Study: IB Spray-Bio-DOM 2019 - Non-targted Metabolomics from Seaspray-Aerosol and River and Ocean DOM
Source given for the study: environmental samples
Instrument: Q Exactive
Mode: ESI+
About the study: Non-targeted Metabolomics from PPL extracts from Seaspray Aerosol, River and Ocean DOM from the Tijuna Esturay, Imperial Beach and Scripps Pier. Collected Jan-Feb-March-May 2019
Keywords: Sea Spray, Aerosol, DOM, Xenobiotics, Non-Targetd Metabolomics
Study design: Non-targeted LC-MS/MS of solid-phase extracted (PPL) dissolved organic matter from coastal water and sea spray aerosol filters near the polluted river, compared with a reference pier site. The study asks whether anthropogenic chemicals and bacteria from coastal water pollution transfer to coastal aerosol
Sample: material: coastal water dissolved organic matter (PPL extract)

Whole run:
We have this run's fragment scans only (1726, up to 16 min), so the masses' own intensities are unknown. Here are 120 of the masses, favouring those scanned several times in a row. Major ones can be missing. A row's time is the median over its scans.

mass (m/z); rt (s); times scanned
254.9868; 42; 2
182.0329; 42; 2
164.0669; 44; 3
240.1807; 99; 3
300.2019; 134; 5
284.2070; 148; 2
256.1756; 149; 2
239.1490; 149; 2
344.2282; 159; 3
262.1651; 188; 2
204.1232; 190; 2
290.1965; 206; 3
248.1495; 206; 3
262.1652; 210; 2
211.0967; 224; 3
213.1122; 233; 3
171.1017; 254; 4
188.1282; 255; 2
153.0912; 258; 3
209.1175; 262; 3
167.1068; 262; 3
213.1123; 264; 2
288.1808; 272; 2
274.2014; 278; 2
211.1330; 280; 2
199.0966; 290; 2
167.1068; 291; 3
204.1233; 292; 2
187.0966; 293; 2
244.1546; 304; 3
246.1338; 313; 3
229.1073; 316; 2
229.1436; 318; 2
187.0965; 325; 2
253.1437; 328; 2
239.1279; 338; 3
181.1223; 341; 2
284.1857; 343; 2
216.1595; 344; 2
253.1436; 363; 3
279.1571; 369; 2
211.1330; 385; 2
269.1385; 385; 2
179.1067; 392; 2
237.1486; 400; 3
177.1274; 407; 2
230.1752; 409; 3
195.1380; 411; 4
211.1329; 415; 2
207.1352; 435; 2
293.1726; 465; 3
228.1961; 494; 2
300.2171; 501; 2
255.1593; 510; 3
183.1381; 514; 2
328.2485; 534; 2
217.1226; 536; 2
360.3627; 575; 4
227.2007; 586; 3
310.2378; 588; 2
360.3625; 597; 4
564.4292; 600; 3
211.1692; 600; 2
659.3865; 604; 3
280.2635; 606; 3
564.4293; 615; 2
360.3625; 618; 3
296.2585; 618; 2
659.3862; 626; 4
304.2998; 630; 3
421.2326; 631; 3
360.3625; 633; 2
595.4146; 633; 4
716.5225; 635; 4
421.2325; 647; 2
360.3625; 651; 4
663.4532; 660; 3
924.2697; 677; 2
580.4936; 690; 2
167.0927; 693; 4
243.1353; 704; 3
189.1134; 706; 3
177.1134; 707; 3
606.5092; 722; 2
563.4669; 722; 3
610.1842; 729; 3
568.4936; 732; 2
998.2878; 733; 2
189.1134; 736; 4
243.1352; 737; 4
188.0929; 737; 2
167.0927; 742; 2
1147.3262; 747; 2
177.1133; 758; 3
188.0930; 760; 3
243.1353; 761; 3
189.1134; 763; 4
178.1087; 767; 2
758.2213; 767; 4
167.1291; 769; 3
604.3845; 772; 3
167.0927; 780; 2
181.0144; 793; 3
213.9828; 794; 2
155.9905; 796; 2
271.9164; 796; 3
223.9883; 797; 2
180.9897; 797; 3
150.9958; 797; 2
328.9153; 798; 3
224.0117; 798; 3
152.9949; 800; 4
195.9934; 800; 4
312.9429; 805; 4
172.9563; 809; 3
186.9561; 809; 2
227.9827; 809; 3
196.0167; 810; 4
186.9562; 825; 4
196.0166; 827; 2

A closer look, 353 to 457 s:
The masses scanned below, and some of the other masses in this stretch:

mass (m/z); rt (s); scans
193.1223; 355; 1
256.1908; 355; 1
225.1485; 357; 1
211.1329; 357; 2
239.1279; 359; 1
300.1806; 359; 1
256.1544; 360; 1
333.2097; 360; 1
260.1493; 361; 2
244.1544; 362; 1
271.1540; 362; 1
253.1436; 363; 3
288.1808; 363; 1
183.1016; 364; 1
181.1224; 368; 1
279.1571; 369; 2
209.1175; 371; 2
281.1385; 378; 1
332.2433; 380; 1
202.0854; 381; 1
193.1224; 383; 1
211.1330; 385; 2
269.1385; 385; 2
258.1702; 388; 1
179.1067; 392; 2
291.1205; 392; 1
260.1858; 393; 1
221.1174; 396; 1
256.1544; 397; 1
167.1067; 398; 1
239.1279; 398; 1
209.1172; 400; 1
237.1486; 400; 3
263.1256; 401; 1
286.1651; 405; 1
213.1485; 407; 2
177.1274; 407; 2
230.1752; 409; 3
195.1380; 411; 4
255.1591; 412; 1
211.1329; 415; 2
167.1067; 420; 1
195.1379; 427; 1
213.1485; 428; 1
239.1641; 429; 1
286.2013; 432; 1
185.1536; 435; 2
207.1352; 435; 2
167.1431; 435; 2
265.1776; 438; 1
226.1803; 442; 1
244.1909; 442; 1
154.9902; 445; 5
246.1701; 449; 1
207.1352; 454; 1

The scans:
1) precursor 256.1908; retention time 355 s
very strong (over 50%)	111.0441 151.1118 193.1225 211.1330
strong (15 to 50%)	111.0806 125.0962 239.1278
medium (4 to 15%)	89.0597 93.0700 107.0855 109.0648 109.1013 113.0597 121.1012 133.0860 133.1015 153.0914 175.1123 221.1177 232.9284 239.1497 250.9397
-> C14H26NO3+; most likely C14H22O3 as [M+NH4]+. No structure assigned. (p = 0.91).
Assigned peaks:
m/z 93.0700 C7H9+
m/z 107.0855 C8H11+
m/z 109.0648 C7H9O+
m/z 109.1013 C8H13+
m/z 111.0441 C6H7O2+
m/z 111.0806 C7H11O+
m/z 113.0597 C6H9O2+
m/z 121.1012 C9H13+
m/z 125.0962 C8H13O+
m/z 133.1015 C10H13+
m/z 151.1118 C10H15O+
m/z 153.0914 C9H13O2+
m/z 175.1123 C12H15O+
m/z 193.1225 C12H17O2+
m/z 211.1330 C12H19O3+

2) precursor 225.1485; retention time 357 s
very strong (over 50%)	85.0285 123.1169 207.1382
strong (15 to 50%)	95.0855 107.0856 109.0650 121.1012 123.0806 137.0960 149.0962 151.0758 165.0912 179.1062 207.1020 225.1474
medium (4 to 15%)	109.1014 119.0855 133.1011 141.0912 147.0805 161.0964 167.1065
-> Composition C13H21O3+; not identified further. (p = 1.00).
Assigned peaks:
m/z 85.0285 C4H5O2+
m/z 95.0855 C7H11+
m/z 107.0856 C8H11+
m/z 109.0650 C7H9O+
m/z 109.1014 C8H13+
m/z 119.0855 C9H11+
m/z 121.1012 C9H13+
m/z 123.0806 C8H11O+
m/z 123.1169 C9H15+
m/z 133.1011 C10H13+
m/z 137.0960 C9H13O+
m/z 141.0912 C8H13O2+
m/z 147.0805 C10H11O+
m/z 149.0962 C10H13O+
m/z 151.0758 C9H11O2+
m/z 161.0964 C11H13O+
m/z 165.0912 C10H13O2+
m/z 167.1065 C10H15O2+
m/z 179.1062 C11H15O2+
m/z 207.1382 C13H19O2+
m/z 225.1474 C13H21O3+ (precursor)

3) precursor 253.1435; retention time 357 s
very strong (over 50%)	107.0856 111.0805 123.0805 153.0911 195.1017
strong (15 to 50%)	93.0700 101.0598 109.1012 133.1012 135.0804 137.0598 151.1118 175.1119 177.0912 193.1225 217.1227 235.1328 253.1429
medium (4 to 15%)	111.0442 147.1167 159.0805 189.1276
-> Composition C14H21O4+; not identified further. (p = 0.99).
Assigned peaks:
m/z 93.0700 C7H9+
m/z 101.0598 C5H9O2+
m/z 107.0856 C8H11+
m/z 109.1012 C8H13+
m/z 111.0442 C6H7O2+
m/z 111.0805 C7H11O+
m/z 123.0805 C8H11O+
m/z 133.1012 C10H13+
m/z 135.0804 C9H11O+
m/z 137.0598 C8H9O2+
m/z 147.1167 C11H15+
m/z 151.1118 C10H15O+
m/z 153.0911 C9H13O2+
m/z 159.0805 C11H11O+
m/z 175.1119 C12H15O+
m/z 177.0912 C11H13O2+
m/z 189.1276 C13H17O+
m/z 193.1225 C12H17O2+
m/z 195.1017 C11H15O3+
m/z 217.1227 C14H17O2+
m/z 235.1328 C14H19O3+
m/z 253.1429 C14H21O4+ (precursor)

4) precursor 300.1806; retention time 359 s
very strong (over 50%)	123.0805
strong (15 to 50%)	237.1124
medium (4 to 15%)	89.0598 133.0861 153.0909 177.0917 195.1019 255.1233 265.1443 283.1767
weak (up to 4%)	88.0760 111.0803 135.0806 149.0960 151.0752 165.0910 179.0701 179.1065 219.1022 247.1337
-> C15H26NO5+; most likely C15H22O5 as [M+NH4]+. No structure assigned. (p = 0.94).
Assigned peaks:
m/z 89.0598 C4H9O2+
m/z 123.0805 C8H11O+
m/z 133.0861 C6H13O3+
m/z 153.0909 C9H13O2+
m/z 195.1019 C11H15O3+
m/z 237.1124 C13H17O4+
m/z 255.1233 C13H19O5+
m/z 265.1443 C15H21O4+

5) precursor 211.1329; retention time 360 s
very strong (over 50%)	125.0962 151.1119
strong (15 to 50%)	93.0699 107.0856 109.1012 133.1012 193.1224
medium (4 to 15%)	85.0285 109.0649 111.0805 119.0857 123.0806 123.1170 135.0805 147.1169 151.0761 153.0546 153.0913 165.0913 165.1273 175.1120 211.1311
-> C12H19O3+; most likely C12H18O3 as [M+H]+. No structure assigned. (p = 0.76).
Assigned peaks:
m/z 85.0285 C4H5O2+
m/z 93.0699 C7H9+
m/z 107.0856 C8H11+
m/z 109.0649 C7H9O+
m/z 109.1012 C8H13+
m/z 111.0805 C7H11O+
m/z 119.0857 C9H11+
m/z 123.0806 C8H11O+
m/z 123.1170 C9H15+
m/z 125.0962 C8H13O+
m/z 133.1012 C10H13+
m/z 135.0805 C9H11O+
m/z 147.1169 C11H15+
m/z 151.0761 C9H11O2+
m/z 151.1119 C10H15O+
m/z 153.0546 C8H9O3+
m/z 153.0913 C9H13O2+
m/z 165.0913 C10H13O2+
m/z 165.1273 C11H17O+
m/z 175.1120 C12H15O+
m/z 193.1224 C12H17O2+
m/z 211.1311 C12H19O3+ (precursor)

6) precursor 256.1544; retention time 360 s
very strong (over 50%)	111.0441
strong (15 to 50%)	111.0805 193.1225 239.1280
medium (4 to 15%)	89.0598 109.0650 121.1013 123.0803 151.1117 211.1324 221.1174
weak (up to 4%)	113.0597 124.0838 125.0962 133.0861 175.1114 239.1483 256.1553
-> C13H22NO4+; most likely C13H18O4 as [M+NH4]+. No structure assigned. (p = 0.98).
Assigned peaks:
m/z 89.0598 C4H9O2+
m/z 109.0650 C7H9O+
m/z 111.0441 C6H7O2+
m/z 111.0805 C7H11O+
m/z 121.1013 C9H13+
m/z 123.0803 C8H11O+
m/z 151.1117 C10H15O+
m/z 193.1225 C12H17O2+
m/z 211.1324 C12H19O3+
m/z 221.1174 C13H17O3+
m/z 239.1280 C13H19O4+
m/z 256.1553 C13H22NO4+ (precursor)

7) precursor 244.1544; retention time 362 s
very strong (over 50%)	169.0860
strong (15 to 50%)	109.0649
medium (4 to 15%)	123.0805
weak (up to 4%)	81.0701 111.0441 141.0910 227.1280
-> Composition C12H22NO4+; not identified further. (p = 1.00).
Assigned peaks:
m/z 109.0649 C7H9O+
m/z 123.0805 C8H11O+
m/z 169.0860 C9H13O3+

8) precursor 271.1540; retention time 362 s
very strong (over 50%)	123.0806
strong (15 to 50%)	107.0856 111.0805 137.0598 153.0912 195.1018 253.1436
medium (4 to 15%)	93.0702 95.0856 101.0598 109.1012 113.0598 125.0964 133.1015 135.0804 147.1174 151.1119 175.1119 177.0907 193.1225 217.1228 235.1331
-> Composition C14H23O5+; not identified further. (p = 0.93).
Assigned peaks:
m/z 93.0702 C7H9+
m/z 95.0856 C7H11+
m/z 101.0598 C5H9O2+
m/z 107.0856 C8H11+
m/z 109.1012 C8H13+
m/z 111.0805 C7H11O+
m/z 113.0598 C6H9O2+
m/z 123.0806 C8H11O+
m/z 125.0964 C8H13O+
m/z 133.1015 C10H13+
m/z 135.0804 C9H11O+
m/z 137.0598 C8H9O2+
m/z 147.1174 C11H15+
m/z 151.1119 C10H15O+
m/z 153.0912 C9H13O2+
m/z 175.1119 C12H15O+
m/z 177.0907 C11H13O2+
m/z 193.1225 C12H17O2+
m/z 195.1018 C11H15O3+
m/z 217.1228 C14H17O2+
m/z 235.1331 C14H19O3+
m/z 253.1436 C14H21O4+

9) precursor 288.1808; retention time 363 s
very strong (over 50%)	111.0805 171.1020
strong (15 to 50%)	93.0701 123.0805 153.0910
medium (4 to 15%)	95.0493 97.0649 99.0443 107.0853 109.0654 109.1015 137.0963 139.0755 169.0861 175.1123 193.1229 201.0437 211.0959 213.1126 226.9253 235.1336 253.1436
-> C14H26NO5+; most likely C14H22O5 as [M+NH4]+. No structure assigned. (p = 0.98).
Assigned peaks:
m/z 93.0701 C7H9+
m/z 95.0493 C6H7O+
m/z 97.0649 C6H9O+
m/z 99.0443 C5H7O2+
m/z 107.0853 C8H11+
m/z 109.0654 C7H9O+
m/z 109.1015 C8H13+
m/z 111.0805 C7H11O+
m/z 123.0805 C8H11O+
m/z 137.0963 C9H13O+
m/z 139.0755 C8H11O2+
m/z 153.0910 C9H13O2+
m/z 169.0861 C9H13O3+
m/z 171.1020 C9H15O3+
m/z 175.1123 C12H15O+
m/z 193.1229 C12H17O2+
m/z 211.0959 C11H15O4+
m/z 213.1126 C11H17O4+
m/z 235.1336 C14H19O3+
m/z 253.1436 C14H21O4+

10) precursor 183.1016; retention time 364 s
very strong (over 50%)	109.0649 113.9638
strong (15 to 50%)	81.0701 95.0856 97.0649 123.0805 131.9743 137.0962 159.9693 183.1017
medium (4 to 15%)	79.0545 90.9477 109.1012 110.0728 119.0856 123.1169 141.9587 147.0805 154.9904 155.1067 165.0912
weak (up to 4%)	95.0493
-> Composition C10H15O3+; not identified further. (p = 1.00).
Assigned peaks:
m/z 79.0545 C6H7+
m/z 81.0701 C6H9+
m/z 95.0856 C7H11+
m/z 97.0649 C6H9O+
m/z 109.0649 C7H9O+
m/z 109.1012 C8H13+
m/z 119.0856 C9H11+
m/z 123.0805 C8H11O+
m/z 137.0962 C9H13O+
m/z 147.0805 C10H11O+
m/z 155.1067 C9H15O2+
m/z 165.0912 C10H13O2+
m/z 183.1017 C10H15O3+ (precursor)

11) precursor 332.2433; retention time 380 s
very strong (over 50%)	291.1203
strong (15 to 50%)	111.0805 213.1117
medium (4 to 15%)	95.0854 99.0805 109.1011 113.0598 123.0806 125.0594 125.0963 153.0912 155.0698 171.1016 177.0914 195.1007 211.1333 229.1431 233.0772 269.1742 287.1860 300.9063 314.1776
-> Composition C17H34NO5+; not identified further. This scan alone may not settle the call. Much of the strong signal is not assigned to this ion.

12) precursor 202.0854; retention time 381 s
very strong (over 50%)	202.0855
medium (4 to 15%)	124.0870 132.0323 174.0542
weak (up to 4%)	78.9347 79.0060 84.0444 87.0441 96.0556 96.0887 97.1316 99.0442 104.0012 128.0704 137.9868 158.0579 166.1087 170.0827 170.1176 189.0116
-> Neutral formula C7H12ClN5 ([M+H]+); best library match Simazine, SMILES CCNc1nc(Cl)nc(NCC)n1. (Organoheterocyclic compounds > Triazines).
Assigned peaks:
m/z 96.0556 C4H6N3+
m/z 124.0870 C6H10N3+
m/z 132.0323 C4H7ClN3+
m/z 166.1087 C7H12N5+
m/z 174.0542 C5H9ClN5+
m/z 202.0855 C7H13ClN5+ (precursor)

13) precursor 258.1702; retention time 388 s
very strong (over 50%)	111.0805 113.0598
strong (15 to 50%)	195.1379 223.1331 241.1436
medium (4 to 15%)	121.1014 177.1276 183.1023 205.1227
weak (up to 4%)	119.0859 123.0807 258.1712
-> Composition C13H24NO4+; not identified further. (p = 1.00). Likely class: Lactones.
Assigned peaks:
m/z 111.0805 C7H11O+
m/z 113.0598 C6H9O2+
m/z 121.1014 C9H13+
m/z 177.1276 C12H17O+
m/z 183.1023 C10H15O3+
m/z 195.1379 C12H19O2+
m/z 205.1227 C13H17O2+
m/z 223.1331 C13H19O3+
m/z 241.1436 C13H21O4+
m/z 258.1712 C13H24NO4+ (precursor)

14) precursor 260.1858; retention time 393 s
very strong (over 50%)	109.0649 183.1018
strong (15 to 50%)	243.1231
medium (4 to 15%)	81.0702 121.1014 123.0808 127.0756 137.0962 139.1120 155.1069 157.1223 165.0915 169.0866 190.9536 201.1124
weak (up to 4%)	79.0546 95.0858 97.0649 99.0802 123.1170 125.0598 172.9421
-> Ion formula probably C13H26NO4+. (p = 0.80).
Assigned peaks:
m/z 81.0702 C6H9+
m/z 109.0649 C7H9O+
m/z 121.1014 C9H13+
m/z 123.0808 C8H11O+
m/z 127.0756 C7H11O2+
m/z 137.0962 C9H13O+
m/z 139.1120 C9H15O+
m/z 155.1069 C9H15O2+
m/z 157.1223 C9H17O2+
m/z 165.0915 C10H13O2+
m/z 183.1018 C10H15O3+
m/z 201.1124 C10H17O4+

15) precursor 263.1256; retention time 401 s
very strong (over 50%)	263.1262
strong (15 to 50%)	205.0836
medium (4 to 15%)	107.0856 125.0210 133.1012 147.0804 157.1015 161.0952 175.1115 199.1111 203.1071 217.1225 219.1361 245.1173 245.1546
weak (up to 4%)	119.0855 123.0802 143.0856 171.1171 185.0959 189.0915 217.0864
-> C13H20NaO4+; most likely C13H20O4 as [M+Na]+. No structure assigned. (p = 0.90).
Assigned peaks:
m/z 107.0856 C8H11+
m/z 119.0855 C9H11+
m/z 123.0802 C8H11O+
m/z 125.0210 C4H6NaO3+
m/z 133.1012 C10H13+
m/z 143.0856 C11H11+
m/z 147.0804 C10H11O+
m/z 157.1015 C12H13+
m/z 171.1171 C13H15+
m/z 175.1115 C12H15O+
m/z 185.0959 C13H13O+
m/z 189.0915 C12H13O2+
m/z 203.1071 C13H15O2+
m/z 205.0836 C10H14NaO3+
m/z 219.1361 C12H20NaO2+
m/z 263.1262 C13H20NaO4+ (precursor)

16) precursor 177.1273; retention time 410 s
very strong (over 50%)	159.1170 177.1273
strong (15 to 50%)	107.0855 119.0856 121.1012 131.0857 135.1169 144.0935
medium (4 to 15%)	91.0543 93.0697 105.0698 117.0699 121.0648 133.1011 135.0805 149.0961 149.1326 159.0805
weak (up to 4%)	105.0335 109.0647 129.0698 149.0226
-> Composition C12H17O+; not identified further. (p = 1.00).
Assigned peaks:
m/z 91.0543 C7H7+
m/z 93.0697 C7H9+
m/z 105.0698 C8H9+
m/z 107.0855 C8H11+
m/z 117.0699 C9H9+
m/z 119.0856 C9H11+
m/z 121.0648 C8H9O+
m/z 121.1012 C9H13+
m/z 131.0857 C10H11+
m/z 133.1011 C10H13+
m/z 135.0805 C9H11O+
m/z 135.1169 C10H15+
m/z 144.0935 C11H12+•
m/z 149.0961 C10H13O+
m/z 149.1326 C11H17+
m/z 159.1170 C12H15+
m/z 177.1273 C12H17O+ (precursor)

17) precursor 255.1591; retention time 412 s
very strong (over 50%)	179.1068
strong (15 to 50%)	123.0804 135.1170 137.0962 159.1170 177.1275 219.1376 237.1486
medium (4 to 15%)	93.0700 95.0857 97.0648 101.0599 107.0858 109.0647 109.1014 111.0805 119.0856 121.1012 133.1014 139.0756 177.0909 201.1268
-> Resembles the [M+H]+ spectrum of 7-methylidene-10-oxo-4-propan-2-ylundec-5-enoic acid (C=C(C=CC(CCC(=O)O)C(C)C)CCC(C)=O, m/z 253.1798); the precursor differs by +O -CH2. Formula C14H22O4, [M+H]+. The scaffold is a hypothesis.
Assigned peaks:
m/z 93.0700 C7H9+
m/z 95.0857 C7H11+
m/z 97.0648 C6H9O+
m/z 101.0599 C5H9O2+
m/z 107.0858 C8H11+
m/z 109.0647 C7H9O+
m/z 109.1014 C8H13+
m/z 111.0805 C7H11O+
m/z 119.0856 C9H11+
m/z 121.1012 C9H13+
m/z 123.0804 C8H11O+
m/z 133.1014 C10H13+
m/z 135.1170 C10H15+
m/z 137.0962 C9H13O+
m/z 139.0756 C8H11O2+
m/z 159.1170 C12H15+
m/z 177.0909 C11H13O2+
m/z 177.1275 C12H17O+
m/z 179.1068 C11H15O2+
m/z 201.1268 C14H17O+
m/z 219.1376 C14H19O2+
m/z 237.1486 C14H21O3+

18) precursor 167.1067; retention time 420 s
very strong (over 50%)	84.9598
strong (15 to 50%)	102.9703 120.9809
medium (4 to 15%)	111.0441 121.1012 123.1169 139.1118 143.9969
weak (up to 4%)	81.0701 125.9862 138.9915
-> Ion formula probably C10H15O2+. Much of the strong signal is not assigned to this ion.

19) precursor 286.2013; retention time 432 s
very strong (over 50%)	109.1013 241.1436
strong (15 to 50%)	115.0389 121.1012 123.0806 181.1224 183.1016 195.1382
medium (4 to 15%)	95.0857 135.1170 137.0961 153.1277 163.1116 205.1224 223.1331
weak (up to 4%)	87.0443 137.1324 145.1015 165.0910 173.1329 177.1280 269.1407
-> Ion formula probably C15H28NO4+. This scan alone may not settle the call. (p = 0.86).
Assigned peaks:
m/z 95.0857 C7H11+
m/z 109.1013 C8H13+
m/z 115.0389 C5H7O3+
m/z 121.1012 C9H13+
m/z 123.0806 C8H11O+
m/z 135.1170 C10H15+
m/z 137.0961 C9H13O+
m/z 153.1277 C10H17O+
m/z 181.1224 C11H17O2+
m/z 183.1016 C10H15O3+
m/z 195.1382 C12H19O2+
m/z 205.1224 C13H17O2+
m/z 223.1331 C13H19O3+
m/z 241.1436 C13H21O4+

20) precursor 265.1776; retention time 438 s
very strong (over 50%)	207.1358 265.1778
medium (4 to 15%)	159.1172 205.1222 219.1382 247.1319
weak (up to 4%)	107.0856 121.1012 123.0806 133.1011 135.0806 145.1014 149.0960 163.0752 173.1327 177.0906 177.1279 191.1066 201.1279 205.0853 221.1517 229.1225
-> Composition C14H26NaO3+; not identified further. (p = 0.94).
Assigned peaks:
m/z 107.0856 C8H11+
m/z 123.0806 C8H11O+
m/z 159.1172 C12H15+
m/z 173.1327 C13H17+
m/z 207.1358 C11H20NaO2+
m/z 221.1517 C12H22NaO2+
m/z 265.1778 C14H26NaO3+ (precursor)

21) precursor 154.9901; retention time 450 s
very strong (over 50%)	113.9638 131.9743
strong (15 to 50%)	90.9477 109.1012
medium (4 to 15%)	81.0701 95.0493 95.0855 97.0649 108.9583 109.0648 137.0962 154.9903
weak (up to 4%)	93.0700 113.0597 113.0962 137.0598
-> Probably not a sample metabolite as such: iron adduct ion, FeC4H7N2O+. (p = 0.92)

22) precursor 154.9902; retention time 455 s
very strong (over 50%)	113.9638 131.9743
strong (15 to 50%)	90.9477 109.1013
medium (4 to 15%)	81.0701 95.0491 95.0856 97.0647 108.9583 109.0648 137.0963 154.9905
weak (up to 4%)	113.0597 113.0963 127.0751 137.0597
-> Probably not a sample metabolite as such: iron adduct ion, FeC4H7N2O+. (p = 0.92)

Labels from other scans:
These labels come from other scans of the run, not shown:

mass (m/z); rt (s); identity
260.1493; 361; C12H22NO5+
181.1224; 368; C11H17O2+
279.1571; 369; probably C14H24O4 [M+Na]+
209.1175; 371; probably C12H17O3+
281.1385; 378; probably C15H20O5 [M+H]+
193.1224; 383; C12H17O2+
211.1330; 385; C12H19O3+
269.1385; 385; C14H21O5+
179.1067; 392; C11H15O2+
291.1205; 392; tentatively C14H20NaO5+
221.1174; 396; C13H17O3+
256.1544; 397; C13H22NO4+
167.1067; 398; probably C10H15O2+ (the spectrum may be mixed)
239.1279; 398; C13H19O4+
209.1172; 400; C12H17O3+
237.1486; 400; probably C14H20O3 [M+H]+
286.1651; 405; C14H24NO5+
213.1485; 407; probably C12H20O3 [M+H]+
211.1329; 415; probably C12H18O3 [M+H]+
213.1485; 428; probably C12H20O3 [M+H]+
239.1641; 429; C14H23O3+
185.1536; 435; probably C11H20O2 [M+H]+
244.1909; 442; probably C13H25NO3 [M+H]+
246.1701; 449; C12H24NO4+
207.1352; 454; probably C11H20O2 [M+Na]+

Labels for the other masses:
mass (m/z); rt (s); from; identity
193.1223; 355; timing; probably [M+H-H2O]+ of the molecule that gives 211.1329 (C12H18O3)
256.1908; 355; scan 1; probably C14H22O3 [M+NH4]+
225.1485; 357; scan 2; C13H21O3+
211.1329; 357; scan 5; probably C12H18O3 [M+H]+
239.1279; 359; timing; probably [M+H]+ of the molecule that gives 256.1544 (C13H18O4)
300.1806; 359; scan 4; probably C15H22O5 [M+NH4]+
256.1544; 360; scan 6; probably C13H18O4 [M+NH4]+
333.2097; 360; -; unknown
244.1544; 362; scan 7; C12H22NO4+
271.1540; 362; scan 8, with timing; probably [M+H]+ of the molecule that gives 288.1808 (C14H22O5)
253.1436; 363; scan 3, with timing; probably [M+H-H2O]+ of the molecule that gives 288.1808 (C14H22O5)
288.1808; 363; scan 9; probably C14H22O5 [M+NH4]+
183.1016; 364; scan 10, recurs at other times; C10H15O3+ (perhaps background, or a peak's tail)
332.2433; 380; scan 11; probably C17H34NO5+ (the spectrum may be mixed)
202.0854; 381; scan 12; putatively Simazine, C7H12ClN5 [M+H]+
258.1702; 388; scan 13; C13H24NO4+
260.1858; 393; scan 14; tentatively C13H26NO4+
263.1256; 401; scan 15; probably C13H20O4 [M+Na]+
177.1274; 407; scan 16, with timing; probably [M+H-2H2O]+ of the molecule that gives 213.1485 (C12H20O3)
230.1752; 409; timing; probably [M+NH4]+ of the molecule that gives 213.1485 (C12H20O3)
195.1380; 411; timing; probably [M+H-H2O]+ of the molecule that gives 213.1485 (C12H20O3)
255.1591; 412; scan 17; probably C14H22O4 [M+H]+
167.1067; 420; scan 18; tentatively C10H15O2+ (the spectrum may be mixed)
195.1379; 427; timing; probably [M+H-H2O]+ of the molecule that gives 213.1485 (C12H20O3)
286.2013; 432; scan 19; tentatively C15H28NO4+
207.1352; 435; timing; probably [M+Na]+ of the molecule that gives 185.1536 (C11H20O2)
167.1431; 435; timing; probably [M+H-H2O]+ of the molecule that gives 185.1536 (C11H20O2)
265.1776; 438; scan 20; C14H26NaO3+
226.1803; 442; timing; probably [M+H-H2O]+ of the molecule that gives 244.1909 (C13H25NO3)
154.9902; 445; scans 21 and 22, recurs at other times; probably an iron adduct ion (perhaps background, or a peak's tail)

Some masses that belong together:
- At 357 s, 2 masses probably come from one molecule, C12H18O3: 211.1329 [M+H]+ and 193.1223 [M+H-H2O]+.
- At 360 s, 2 masses probably come from one molecule, C13H18O4: 256.1544 [M+NH4]+ and 239.1279 [M+H]+.
- At 363 s, 3 masses probably come from one molecule, C14H22O5: 288.1808 [M+NH4]+, 271.1540 [M+H]+ and 253.1436 [M+H-H2O]+.
- At 407 s, 4 masses probably come from one molecule, C12H20O3: 213.1485 [M+H]+, 230.1752 [M+NH4]+, 195.1380 [M+H-H2O]+ and 177.1274 [M+H-2H2O]+.
- At 428 s, 2 masses probably come from one molecule, C12H20O3: 213.1485 [M+H]+ and 195.1379 [M+H-H2O]+.
- At 435 s, 3 masses probably come from one molecule, C11H20O2: 185.1536 [M+H]+, 207.1352 [M+Na]+ and 167.1431 [M+H-H2O]+.
- At 442 s, 2 masses probably come from one molecule, C13H25NO3: 244.1909 [M+H]+ and 226.1803 [M+H-H2O]+.